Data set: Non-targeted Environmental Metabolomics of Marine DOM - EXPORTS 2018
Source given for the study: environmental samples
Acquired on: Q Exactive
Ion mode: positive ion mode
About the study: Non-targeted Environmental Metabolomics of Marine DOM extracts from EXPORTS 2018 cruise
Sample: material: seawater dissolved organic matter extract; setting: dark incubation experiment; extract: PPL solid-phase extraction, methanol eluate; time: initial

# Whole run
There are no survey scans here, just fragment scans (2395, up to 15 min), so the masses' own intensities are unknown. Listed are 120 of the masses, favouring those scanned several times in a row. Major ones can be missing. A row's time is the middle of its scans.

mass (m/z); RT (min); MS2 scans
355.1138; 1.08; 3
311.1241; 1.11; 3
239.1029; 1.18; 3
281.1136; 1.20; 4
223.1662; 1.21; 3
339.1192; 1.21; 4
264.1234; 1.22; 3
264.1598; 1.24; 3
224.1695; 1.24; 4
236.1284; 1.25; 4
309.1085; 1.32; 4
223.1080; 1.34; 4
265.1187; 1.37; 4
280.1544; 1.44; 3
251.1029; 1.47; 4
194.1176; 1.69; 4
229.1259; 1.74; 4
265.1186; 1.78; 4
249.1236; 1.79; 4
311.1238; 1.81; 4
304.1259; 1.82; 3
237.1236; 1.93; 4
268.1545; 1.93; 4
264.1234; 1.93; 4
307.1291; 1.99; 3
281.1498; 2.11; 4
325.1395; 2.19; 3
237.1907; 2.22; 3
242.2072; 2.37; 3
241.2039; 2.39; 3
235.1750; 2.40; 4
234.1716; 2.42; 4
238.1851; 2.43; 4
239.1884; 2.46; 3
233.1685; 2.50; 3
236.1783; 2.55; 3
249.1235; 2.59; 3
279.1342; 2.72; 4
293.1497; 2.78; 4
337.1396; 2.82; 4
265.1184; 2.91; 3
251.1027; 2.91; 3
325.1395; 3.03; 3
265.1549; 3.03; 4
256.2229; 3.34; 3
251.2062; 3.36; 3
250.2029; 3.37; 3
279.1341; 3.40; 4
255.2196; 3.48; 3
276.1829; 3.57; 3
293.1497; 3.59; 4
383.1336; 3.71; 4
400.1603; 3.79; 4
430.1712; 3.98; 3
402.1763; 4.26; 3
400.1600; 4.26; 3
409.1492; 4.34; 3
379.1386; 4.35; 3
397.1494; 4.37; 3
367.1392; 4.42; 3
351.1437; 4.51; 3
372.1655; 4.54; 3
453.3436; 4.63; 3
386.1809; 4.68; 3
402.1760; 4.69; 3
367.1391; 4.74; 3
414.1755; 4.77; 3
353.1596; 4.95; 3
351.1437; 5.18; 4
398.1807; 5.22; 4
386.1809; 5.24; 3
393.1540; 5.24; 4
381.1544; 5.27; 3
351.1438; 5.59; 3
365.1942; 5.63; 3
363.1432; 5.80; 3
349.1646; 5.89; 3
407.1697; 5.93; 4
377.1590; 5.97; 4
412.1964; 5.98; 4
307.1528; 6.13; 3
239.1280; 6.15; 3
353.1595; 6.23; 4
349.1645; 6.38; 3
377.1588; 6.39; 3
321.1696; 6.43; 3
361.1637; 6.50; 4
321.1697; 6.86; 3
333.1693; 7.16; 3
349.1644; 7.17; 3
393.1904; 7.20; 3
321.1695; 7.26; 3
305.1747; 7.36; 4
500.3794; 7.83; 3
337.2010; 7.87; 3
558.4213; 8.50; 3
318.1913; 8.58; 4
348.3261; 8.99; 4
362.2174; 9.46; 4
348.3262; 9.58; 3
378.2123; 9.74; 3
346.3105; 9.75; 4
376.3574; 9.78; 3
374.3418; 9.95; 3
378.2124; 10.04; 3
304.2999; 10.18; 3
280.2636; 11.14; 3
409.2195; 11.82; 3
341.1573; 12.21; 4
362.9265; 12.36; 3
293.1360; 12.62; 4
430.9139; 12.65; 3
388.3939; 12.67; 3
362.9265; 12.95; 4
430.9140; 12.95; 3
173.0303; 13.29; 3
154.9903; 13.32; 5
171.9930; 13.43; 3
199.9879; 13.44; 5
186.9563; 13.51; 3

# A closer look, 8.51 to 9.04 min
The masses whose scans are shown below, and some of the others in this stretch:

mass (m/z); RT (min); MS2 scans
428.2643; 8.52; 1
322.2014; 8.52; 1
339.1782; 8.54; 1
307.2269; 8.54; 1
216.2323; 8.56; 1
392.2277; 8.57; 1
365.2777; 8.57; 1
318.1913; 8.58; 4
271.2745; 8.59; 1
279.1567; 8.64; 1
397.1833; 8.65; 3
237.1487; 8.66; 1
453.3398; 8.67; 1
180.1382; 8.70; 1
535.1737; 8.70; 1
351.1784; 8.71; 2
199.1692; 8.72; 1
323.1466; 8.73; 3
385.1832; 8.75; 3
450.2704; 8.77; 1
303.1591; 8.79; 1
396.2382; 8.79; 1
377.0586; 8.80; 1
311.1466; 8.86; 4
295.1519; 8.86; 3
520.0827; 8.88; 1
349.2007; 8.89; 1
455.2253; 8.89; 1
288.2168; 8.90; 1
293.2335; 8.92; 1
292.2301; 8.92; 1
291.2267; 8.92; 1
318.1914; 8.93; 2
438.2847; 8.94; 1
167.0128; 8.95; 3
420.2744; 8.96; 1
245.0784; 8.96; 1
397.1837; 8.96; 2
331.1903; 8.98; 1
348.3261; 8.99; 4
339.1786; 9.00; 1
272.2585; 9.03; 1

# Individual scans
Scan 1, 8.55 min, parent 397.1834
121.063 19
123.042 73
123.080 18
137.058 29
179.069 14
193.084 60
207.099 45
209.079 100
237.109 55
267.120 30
Likely formula C18H30O8 ([M+Na]+, ion C18H30NaO8+). Estimated probability 0.86.
Assigned peaks: m/z 267.120 C12H20NaO5+ | m/z 237.109 C11H18NaO4+ | m/z 209.079 C9H14NaO4+ | m/z 207.099 C10H16NaO3+ | m/z 193.084 C9H14NaO3+ | m/z 137.058 C6H10NaO2+ | m/z 123.042 C5H8NaO2+ | m/z 121.063 C6H10NaO+

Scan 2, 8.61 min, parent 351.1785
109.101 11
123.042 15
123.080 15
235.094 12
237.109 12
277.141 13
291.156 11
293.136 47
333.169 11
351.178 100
Best ion formula, uncertain: C17H28NaO6+. This scan alone may not settle the call. Estimated probability 0.79.
Assigned peaks: m/z 351.178 C17H28NaO6+ (precursor) | m/z 293.136 C14H22NaO5+ (C3H6O lost) | m/z 291.156 C15H24NaO4+ (C2H4O2 lost) | m/z 277.141 C14H22NaO4+ (C3H6O2 lost) | m/z 237.109 C11H18NaO4+ | m/z 235.094 C11H16NaO4+ | m/z 123.042 C5H8NaO2+ | m/z 109.101 C8H13+

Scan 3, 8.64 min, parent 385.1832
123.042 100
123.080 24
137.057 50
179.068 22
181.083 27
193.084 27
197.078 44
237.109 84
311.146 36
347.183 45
Best ion formula, uncertain: C17H30NaO8+. Estimated probability 0.62.
Assigned peaks: m/z 311.146 C14H24NaO6+ (C3H6O2 lost) | m/z 237.109 C11H18NaO4+ | m/z 197.078 C8H14NaO4+ | m/z 193.084 C9H14NaO3+ | m/z 181.083 C8H14NaO3+ | m/z 179.068 C8H12NaO3+ | m/z 137.057 C6H10NaO2+ | m/z 123.042 C5H8NaO2+

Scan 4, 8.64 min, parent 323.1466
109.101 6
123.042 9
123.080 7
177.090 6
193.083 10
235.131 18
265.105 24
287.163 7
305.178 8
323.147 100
Likely formula C15H24O6 ([M+Na]+, ion C15H24NaO6+). Estimated probability 0.87.
Possible structures for C15H24O6 [M+Na]+ (probability): C=C(C)C1(O)C2OC(C)(C)OC2COC12COC(C)(C)O2 (6%) | C=CCOC1C(C2COC(C)(C)O2)OC2OC(C)(C)OC21 (5%) | CC1(C)OCC(C23OC(C)(C)C2(C2COC(C)(C)O2)O3)O1 (3%) | something else (86%)
Assigned peaks: m/z 323.147 C15H24NaO6+ (precursor) | m/z 265.105 C12H18NaO5+ (C3H6O lost) | m/z 235.131 C12H20NaO3+ (C3H4O3 lost) | m/z 193.083 C9H14NaO3+ | m/z 177.090 C11H13O2+ | m/z 123.042 C5H8NaO2+ | m/z 109.101 C8H13+

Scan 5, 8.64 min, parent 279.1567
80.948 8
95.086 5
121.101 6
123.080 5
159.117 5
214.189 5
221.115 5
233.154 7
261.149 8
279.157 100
Best ion formula, uncertain: C14H24NaO4+. This scan alone may not settle the call. Estimated probability 0.72.
Assigned peaks: m/z 279.157 C14H24NaO4+ (precursor) | m/z 221.115 C11H18NaO3+ (C3H6O lost) | m/z 159.117 C12H15+ | m/z 121.101 C9H13+ | m/z 95.086 C7H11+

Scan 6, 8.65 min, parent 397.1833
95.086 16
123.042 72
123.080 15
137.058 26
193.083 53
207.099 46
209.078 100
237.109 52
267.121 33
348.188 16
Likely formula C18H30O8 ([M+Na]+, ion C18H30NaO8+). Estimated probability 0.86.
Assigned peaks: m/z 267.121 C12H20NaO5+ | m/z 237.109 C11H18NaO4+ | m/z 209.078 C9H14NaO4+ | m/z 207.099 C10H16NaO3+ | m/z 193.083 C9H14NaO3+ | m/z 137.058 C6H10NaO2+ | m/z 123.042 C5H8NaO2+ | m/z 95.086 C7H11+

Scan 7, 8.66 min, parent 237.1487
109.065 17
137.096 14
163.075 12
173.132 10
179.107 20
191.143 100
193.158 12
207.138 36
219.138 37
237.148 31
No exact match. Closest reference: Terrecyclic Acid, C=C1C(=O)CC2C3CCC(C(=O)O)C12CC3(C)C ([M+H]+ 249.1485), shifted by -12.0000 (-C). (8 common, 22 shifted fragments) So [M+H]+ of C14H20O3. The link is tentative.
Assigned peaks: m/z 237.148 C14H21O3+ (precursor) | m/z 219.138 C14H19O2+ (H2O lost) | m/z 207.138 C13H19O2+ (CH2O lost) | m/z 191.143 C13H19O+ (CH2O2 lost) | m/z 173.132 C13H17+ (CH2O2 + H2O lost) | m/z 163.075 C10H11O2+ (C4H10O lost) | m/z 109.065 C7H9O+

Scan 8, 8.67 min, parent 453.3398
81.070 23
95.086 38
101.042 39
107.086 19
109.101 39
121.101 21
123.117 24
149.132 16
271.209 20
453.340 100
Tentative formulas, best first: C27H49O3S+ 0.71. Under C27H49O3S+: fragments: 271.209 C16H31OS+, 149.132 C11H17+, 123.117 C9H15+, 121.101 C9H13+, 109.101 C8H13+, 107.086 C8H11+, 101.042 C5H9S+, 95.086 C7H11+, 81.070 C6H9+.

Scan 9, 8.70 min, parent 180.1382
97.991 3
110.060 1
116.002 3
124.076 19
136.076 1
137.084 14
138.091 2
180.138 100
Ion formula C11H18NO+; adduct and structure open. Estimated probability 1.00.
Assigned peaks: m/z 180.138 C11H18NO+ (precursor) | m/z 138.091 C8H12NO+ (C3H6 lost) | m/z 137.084 C8H11NO+• | m/z 136.076 C8H10NO+ (C3H8 lost) | m/z 124.076 C7H10NO+ (C4H8 lost) | m/z 110.060 C6H8NO+ (C5H10 lost)

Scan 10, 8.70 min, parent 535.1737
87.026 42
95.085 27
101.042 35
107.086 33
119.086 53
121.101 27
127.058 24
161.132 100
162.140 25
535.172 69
Tentative formulas, best first: C31H33Cl2N2S+ 0.11. Low-mass fragments fit 161.132 C12H17+, 121.101 C9H13+, 119.086 C9H11+, 107.086 C8H11+, 95.085 C7H11+.

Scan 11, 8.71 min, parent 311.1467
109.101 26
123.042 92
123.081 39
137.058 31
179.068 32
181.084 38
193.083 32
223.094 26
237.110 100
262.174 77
Best ion formula, uncertain: C14H24NaO6+. Estimated probability 0.77.
Assigned peaks: m/z 237.110 C11H18NaO4+ (C3H6O2 lost) | m/z 223.094 C10H16NaO4+ (C4H8O2 lost) | m/z 193.083 C9H14NaO3+ | m/z 181.084 C8H14NaO3+ | m/z 179.068 C8H12NaO3+ | m/z 137.058 C6H10NaO2+ | m/z 123.042 C5H8NaO2+ | m/z 109.101 C8H13+

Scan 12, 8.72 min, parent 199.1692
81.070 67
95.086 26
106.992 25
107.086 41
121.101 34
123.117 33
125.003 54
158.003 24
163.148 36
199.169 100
Likely formula C12H22O2 ([M+H]+, ion C12H23O2+). Estimated probability 0.80.
Assigned peaks: m/z 199.169 C12H23O2+ (precursor) | m/z 163.148 C12H19+ (2 H2O lost) | m/z 123.117 C9H15+ (C3H8O2 lost) | m/z 121.101 C9H13+ | m/z 107.086 C8H11+ | m/z 95.086 C7H11+ | m/z 81.070 C6H9+

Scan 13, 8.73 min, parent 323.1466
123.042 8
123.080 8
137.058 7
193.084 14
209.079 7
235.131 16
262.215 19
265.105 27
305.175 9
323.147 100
Likely formula C15H24O6 ([M+Na]+, ion C15H24NaO6+). Estimated probability 0.89.
Assigned peaks: m/z 323.147 C15H24NaO6+ (precursor) | m/z 265.105 C12H18NaO5+ (C3H6O lost) | m/z 235.131 C12H20NaO3+ (C3H4O3 lost) | m/z 209.079 C9H14NaO4+ | m/z 193.084 C9H14NaO3+ | m/z 137.058 C6H10NaO2+ | m/z 123.042 C5H8NaO2+

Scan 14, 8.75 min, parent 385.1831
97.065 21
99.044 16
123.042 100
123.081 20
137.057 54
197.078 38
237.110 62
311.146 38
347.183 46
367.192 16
Best ion formula, uncertain: C17H30NaO8+. Estimated probability 0.62.
Assigned peaks: m/z 311.146 C14H24NaO6+ (C3H6O2 lost) | m/z 237.110 C11H18NaO4+ | m/z 197.078 C8H14NaO4+ | m/z 137.057 C6H10NaO2+ | m/z 123.042 C5H8NaO2+ | m/z 99.044 C5H7O2+ | m/z 97.065 C6H9O+

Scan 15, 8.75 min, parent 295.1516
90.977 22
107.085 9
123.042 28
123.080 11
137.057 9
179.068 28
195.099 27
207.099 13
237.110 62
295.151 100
Best ion formula, uncertain: C14H24NaO5+. Estimated probability 0.58.
Assigned peaks: m/z 295.151 C14H24NaO5+ (precursor) | m/z 237.110 C11H18NaO4+ (C3H6O lost) | m/z 207.099 C10H16NaO3+ (C4H8O2 lost) | m/z 195.099 C9H16NaO3+ | m/z 179.068 C8H12NaO3+ | m/z 137.057 C6H10NaO2+ | m/z 123.042 C5H8NaO2+ | m/z 107.085 C8H11+

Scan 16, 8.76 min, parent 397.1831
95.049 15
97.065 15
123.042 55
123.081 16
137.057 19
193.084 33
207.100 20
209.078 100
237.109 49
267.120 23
Likely formula C18H30O8 ([M+Na]+, ion C18H30NaO8+). Estimated probability 0.87.
Assigned peaks: m/z 267.120 C12H20NaO5+ | m/z 237.109 C11H18NaO4+ | m/z 209.078 C9H14NaO4+ | m/z 207.100 C10H16NaO3+ | m/z 193.084 C9H14NaO3+ | m/z 137.057 C6H10NaO2+ | m/z 123.042 C5H8NaO2+ | m/z 97.065 C6H9O+ | m/z 95.049 C6H7O+

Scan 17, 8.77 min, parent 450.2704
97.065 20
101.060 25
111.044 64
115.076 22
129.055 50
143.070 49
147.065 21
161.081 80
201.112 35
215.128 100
Likely formula C21H36O9 ([M+NH4]+, ion C21H40NO9+). Estimated probability 0.96.
Assigned peaks: m/z 215.128 C11H19O4+ | m/z 201.112 C10H17O4+ | m/z 161.081 C7H13O4+ | m/z 147.065 C6H11O4+ | m/z 143.070 C7H11O3+ | m/z 129.055 C6H9O3+ | m/z 115.076 C6H11O2+ | m/z 111.044 C6H7O2+ | m/z 101.060 C5H9O2+ | m/z 97.065 C6H9O+

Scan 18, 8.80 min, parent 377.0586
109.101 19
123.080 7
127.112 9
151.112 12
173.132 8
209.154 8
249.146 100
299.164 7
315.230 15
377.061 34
Low-mass fragments fit 173.132 C13H17+, 151.112 C10H15O+, 127.112 C8H15O+, 109.101 C8H13+.

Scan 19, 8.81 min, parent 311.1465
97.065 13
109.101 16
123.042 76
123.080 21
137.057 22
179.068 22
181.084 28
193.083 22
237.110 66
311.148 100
Likely formula C14H24O6 ([M+Na]+, ion C14H24NaO6+). Estimated probability 0.83.
Assigned peaks: m/z 311.148 C14H24NaO6+ (precursor) | m/z 237.110 C11H18NaO4+ (C3H6O2 lost) | m/z 193.083 C9H14NaO3+ | m/z 181.084 C8H14NaO3+ | m/z 179.068 C8H12NaO3+ | m/z 137.057 C6H10NaO2+ | m/z 123.042 C5H8NaO2+ | m/z 109.101 C8H13+ | m/z 97.065 C6H9O+

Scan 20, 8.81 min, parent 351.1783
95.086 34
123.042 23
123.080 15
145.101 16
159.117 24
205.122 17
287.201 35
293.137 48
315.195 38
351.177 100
Likely formula C17H28O6 ([M+Na]+, ion C17H28NaO6+). This scan alone may not settle the call. Estimated probability 0.82.
Assigned peaks: m/z 351.177 C17H28NaO6+ (precursor) | m/z 293.137 C14H22NaO5+ (C3H6O lost) | m/z 205.122 C13H17O2+ | m/z 159.117 C12H15+ | m/z 145.101 C11H13+ | m/z 123.042 C5H8NaO2+ | m/z 95.086 C7H11+

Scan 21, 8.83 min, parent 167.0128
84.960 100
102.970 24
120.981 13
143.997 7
Reads as inorganic or metal-containing ion. Estimated probability 0.80.

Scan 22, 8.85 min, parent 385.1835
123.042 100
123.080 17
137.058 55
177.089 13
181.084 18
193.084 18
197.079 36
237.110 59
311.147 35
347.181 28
Best ion formula, uncertain: C17H30NaO8+. Estimated probability 0.62.
Assigned peaks: m/z 311.147 C14H24NaO6+ (C3H6O2 lost) | m/z 237.110 C11H18NaO4+ | m/z 197.079 C8H14NaO4+ | m/z 193.084 C9H14NaO3+ | m/z 181.084 C8H14NaO3+ | m/z 177.089 C9H14NaO2+ | m/z 137.058 C6H10NaO2+ | m/z 123.042 C5H8NaO2+

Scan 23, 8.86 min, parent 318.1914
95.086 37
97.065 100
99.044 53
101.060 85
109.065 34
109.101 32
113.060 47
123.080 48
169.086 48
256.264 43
Best ion formula, uncertain: C15H28NO6+. Estimated probability 0.81.
Assigned peaks: m/z 169.086 C9H13O3+ | m/z 113.060 C6H9O2+ | m/z 109.101 C8H13+ | m/z 109.065 C7H9O+ | m/z 101.060 C5H9O2+ | m/z 99.044 C5H7O2+ | m/z 97.065 C6H9O+ | m/z 95.086 C7H11+

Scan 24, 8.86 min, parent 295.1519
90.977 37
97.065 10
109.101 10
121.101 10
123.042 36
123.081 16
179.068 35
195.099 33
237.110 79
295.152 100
Best ion formula, uncertain: C14H24NaO5+. Estimated probability 0.58.
Assigned peaks: m/z 295.152 C14H24NaO5+ (precursor) | m/z 237.110 C11H18NaO4+ (C3H6O lost) | m/z 195.099 C9H16NaO3+ | m/z 179.068 C8H12NaO3+ | m/z 123.042 C5H8NaO2+ | m/z 121.101 C9H13+ | m/z 109.101 C8H13+ | m/z 97.065 C6H9O+

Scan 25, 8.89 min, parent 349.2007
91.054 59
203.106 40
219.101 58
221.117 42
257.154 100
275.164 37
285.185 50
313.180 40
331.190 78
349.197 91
Ion formula C20H29O5+; adduct and structure open. Estimated probability 1.00.
Assigned peaks: m/z 349.197 C20H29O5+ (precursor) | m/z 331.190 C20H27O4+ (H2O lost) | m/z 313.180 C20H25O3+ (2 H2O lost) | m/z 285.185 C19H25O2+ (CH2O2 + H2O lost) | m/z 275.164 C17H23O3+ (C3H6O2 lost) | m/z 257.154 C17H21O2+ (C3H8O3 lost) | m/z 221.117 C13H17O3+ | m/z 219.101 C13H15O3+ | m/z 203.106 C13H15O2+ | m/z 91.054 C7H7+

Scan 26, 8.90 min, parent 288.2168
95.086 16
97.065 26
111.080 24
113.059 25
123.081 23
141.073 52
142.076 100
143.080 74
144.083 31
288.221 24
Best ion formula, uncertain: C15H30NO4+. The call may need more than this one scan.

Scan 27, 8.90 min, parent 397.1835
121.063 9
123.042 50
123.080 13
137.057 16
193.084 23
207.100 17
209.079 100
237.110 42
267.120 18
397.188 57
Tentative formulas, best first: C18H30NaO8+ 0.29.

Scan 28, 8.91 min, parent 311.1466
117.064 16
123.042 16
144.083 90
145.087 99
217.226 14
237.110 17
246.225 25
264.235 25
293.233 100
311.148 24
Best ion formula, uncertain: C14H24NaO6+. This scan alone may not settle the call. Some main peaks are unassigned, so the spectrum may be mixed.

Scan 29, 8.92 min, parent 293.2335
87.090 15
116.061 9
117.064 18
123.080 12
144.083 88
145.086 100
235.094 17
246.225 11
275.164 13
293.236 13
No annotation.

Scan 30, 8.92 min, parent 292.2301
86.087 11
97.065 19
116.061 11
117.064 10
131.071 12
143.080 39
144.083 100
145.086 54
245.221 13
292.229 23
No annotation.

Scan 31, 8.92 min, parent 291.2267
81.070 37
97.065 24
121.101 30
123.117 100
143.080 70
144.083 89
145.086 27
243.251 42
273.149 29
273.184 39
Low-mass fragments fit 81.070 C6H9+.

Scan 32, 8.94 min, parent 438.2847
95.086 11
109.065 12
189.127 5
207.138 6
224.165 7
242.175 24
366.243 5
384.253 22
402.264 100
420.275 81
Ion formula C24H40NO6+; adduct and structure open. Estimated probability 1.00.
Assigned peaks: m/z 420.275 C24H38NO5+ (H2O lost) | m/z 402.264 C24H36NO4+ (2 H2O lost) | m/z 384.253 C24H34NO3+ (3 H2O lost) | m/z 366.243 C24H32NO2+ | m/z 242.175 C13H24NO3+ | m/z 224.165 C13H22NO2+ | m/z 207.138 C13H19O2+ | m/z 189.127 C13H17O+ | m/z 109.065 C7H9O+ | m/z 95.086 C7H11+

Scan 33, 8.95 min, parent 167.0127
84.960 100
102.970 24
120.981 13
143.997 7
Reads as inorganic or metal-containing ion. Estimated probability 0.80.

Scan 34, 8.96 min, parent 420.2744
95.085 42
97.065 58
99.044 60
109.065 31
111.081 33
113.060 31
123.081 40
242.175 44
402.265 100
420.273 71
Ion formula C24H38NO5+; adduct and structure open. Estimated probability 0.99.
Assigned peaks: m/z 420.273 C24H38NO5+ (precursor) | m/z 402.265 C24H36NO4+ (H2O lost) | m/z 242.175 C13H24NO3+ | m/z 113.060 C6H9O2+ | m/z 111.081 C7H11O+ | m/z 109.065 C7H9O+ | m/z 99.044 C5H7O2+ | m/z 97.065 C6H9O+ | m/z 95.085 C7H11+

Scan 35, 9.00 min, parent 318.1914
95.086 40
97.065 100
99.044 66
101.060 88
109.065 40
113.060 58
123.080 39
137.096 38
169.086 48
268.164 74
Likely formula C15H24O6 ([M+NH4]+, ion C15H28NO6+). Estimated probability 0.91.
Assigned peaks: m/z 169.086 C9H13O3+ | m/z 137.096 C9H13O+ | m/z 113.060 C6H9O2+ | m/z 109.065 C7H9O+ | m/z 101.060 C5H9O2+ | m/z 99.044 C5H7O2+ | m/z 97.065 C6H9O+ | m/z 95.086 C7H11+

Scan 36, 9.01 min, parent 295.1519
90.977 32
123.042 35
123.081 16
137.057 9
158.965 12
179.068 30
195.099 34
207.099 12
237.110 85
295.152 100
Best ion formula, uncertain: C14H24NaO5+. Estimated probability 0.54.
Assigned peaks: m/z 295.152 C14H24NaO5+ (precursor) | m/z 237.110 C11H18NaO4+ (C3H6O lost) | m/z 207.099 C10H16NaO3+ (C4H8O2 lost) | m/z 195.099 C9H16NaO3+ | m/z 179.068 C8H12NaO3+ | m/z 137.057 C6H10NaO2+ | m/z 123.042 C5H8NaO2+

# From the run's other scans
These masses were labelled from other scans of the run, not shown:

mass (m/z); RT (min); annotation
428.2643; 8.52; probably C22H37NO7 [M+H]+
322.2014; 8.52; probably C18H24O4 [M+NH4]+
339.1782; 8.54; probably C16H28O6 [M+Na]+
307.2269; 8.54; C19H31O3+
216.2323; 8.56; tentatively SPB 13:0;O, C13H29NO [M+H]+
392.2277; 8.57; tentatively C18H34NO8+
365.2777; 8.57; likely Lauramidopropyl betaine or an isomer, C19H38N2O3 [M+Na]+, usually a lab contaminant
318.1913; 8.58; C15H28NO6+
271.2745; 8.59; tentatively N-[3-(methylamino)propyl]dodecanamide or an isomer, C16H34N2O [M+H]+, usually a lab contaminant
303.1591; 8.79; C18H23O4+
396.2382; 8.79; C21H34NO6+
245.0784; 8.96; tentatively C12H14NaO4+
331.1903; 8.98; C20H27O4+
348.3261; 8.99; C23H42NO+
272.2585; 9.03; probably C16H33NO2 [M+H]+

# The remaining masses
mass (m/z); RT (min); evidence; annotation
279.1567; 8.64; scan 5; tentatively C14H24NaO4+
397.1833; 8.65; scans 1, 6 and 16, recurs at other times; probably C18H30O8 [M+Na]+ (perhaps background, or a peak's tail)
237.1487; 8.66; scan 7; probably C14H20O3 [M+H]+
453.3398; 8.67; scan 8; unassigned
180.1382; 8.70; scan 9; C11H18NO+
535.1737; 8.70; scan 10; unassigned
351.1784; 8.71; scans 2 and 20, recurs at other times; probably C17H28O6 [M+Na]+ (perhaps background, or a peak's tail)
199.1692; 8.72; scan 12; probably C12H22O2 [M+H]+
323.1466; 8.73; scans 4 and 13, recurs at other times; probably C15H24O6 [M+Na]+ (perhaps background, or a peak's tail)
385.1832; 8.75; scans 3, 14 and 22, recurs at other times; tentatively C17H30NaO8+ (perhaps background, or a peak's tail)
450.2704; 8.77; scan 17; probably C21H36O9 [M+NH4]+
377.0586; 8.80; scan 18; unassigned
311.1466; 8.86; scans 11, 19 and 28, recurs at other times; probably C14H24O6 [M+Na]+ (perhaps background, or a peak's tail)
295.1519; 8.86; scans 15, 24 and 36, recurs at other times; tentatively C14H24NaO5+ (perhaps background, or a peak's tail)
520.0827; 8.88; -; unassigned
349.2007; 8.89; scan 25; C20H29O5+
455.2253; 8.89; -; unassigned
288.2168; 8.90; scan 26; tentatively C15H30NO4+
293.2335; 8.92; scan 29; unassigned
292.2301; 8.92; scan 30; unassigned
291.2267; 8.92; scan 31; unassigned
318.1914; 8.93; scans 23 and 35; probably C15H24O6 [M+NH4]+
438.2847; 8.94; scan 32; C24H40NO6+
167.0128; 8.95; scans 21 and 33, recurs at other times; probably an inorganic or metal-containing ion (perhaps background, or a peak's tail)
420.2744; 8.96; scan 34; C24H38NO5+
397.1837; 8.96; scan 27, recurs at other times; unassigned (perhaps background, or a peak's tail)
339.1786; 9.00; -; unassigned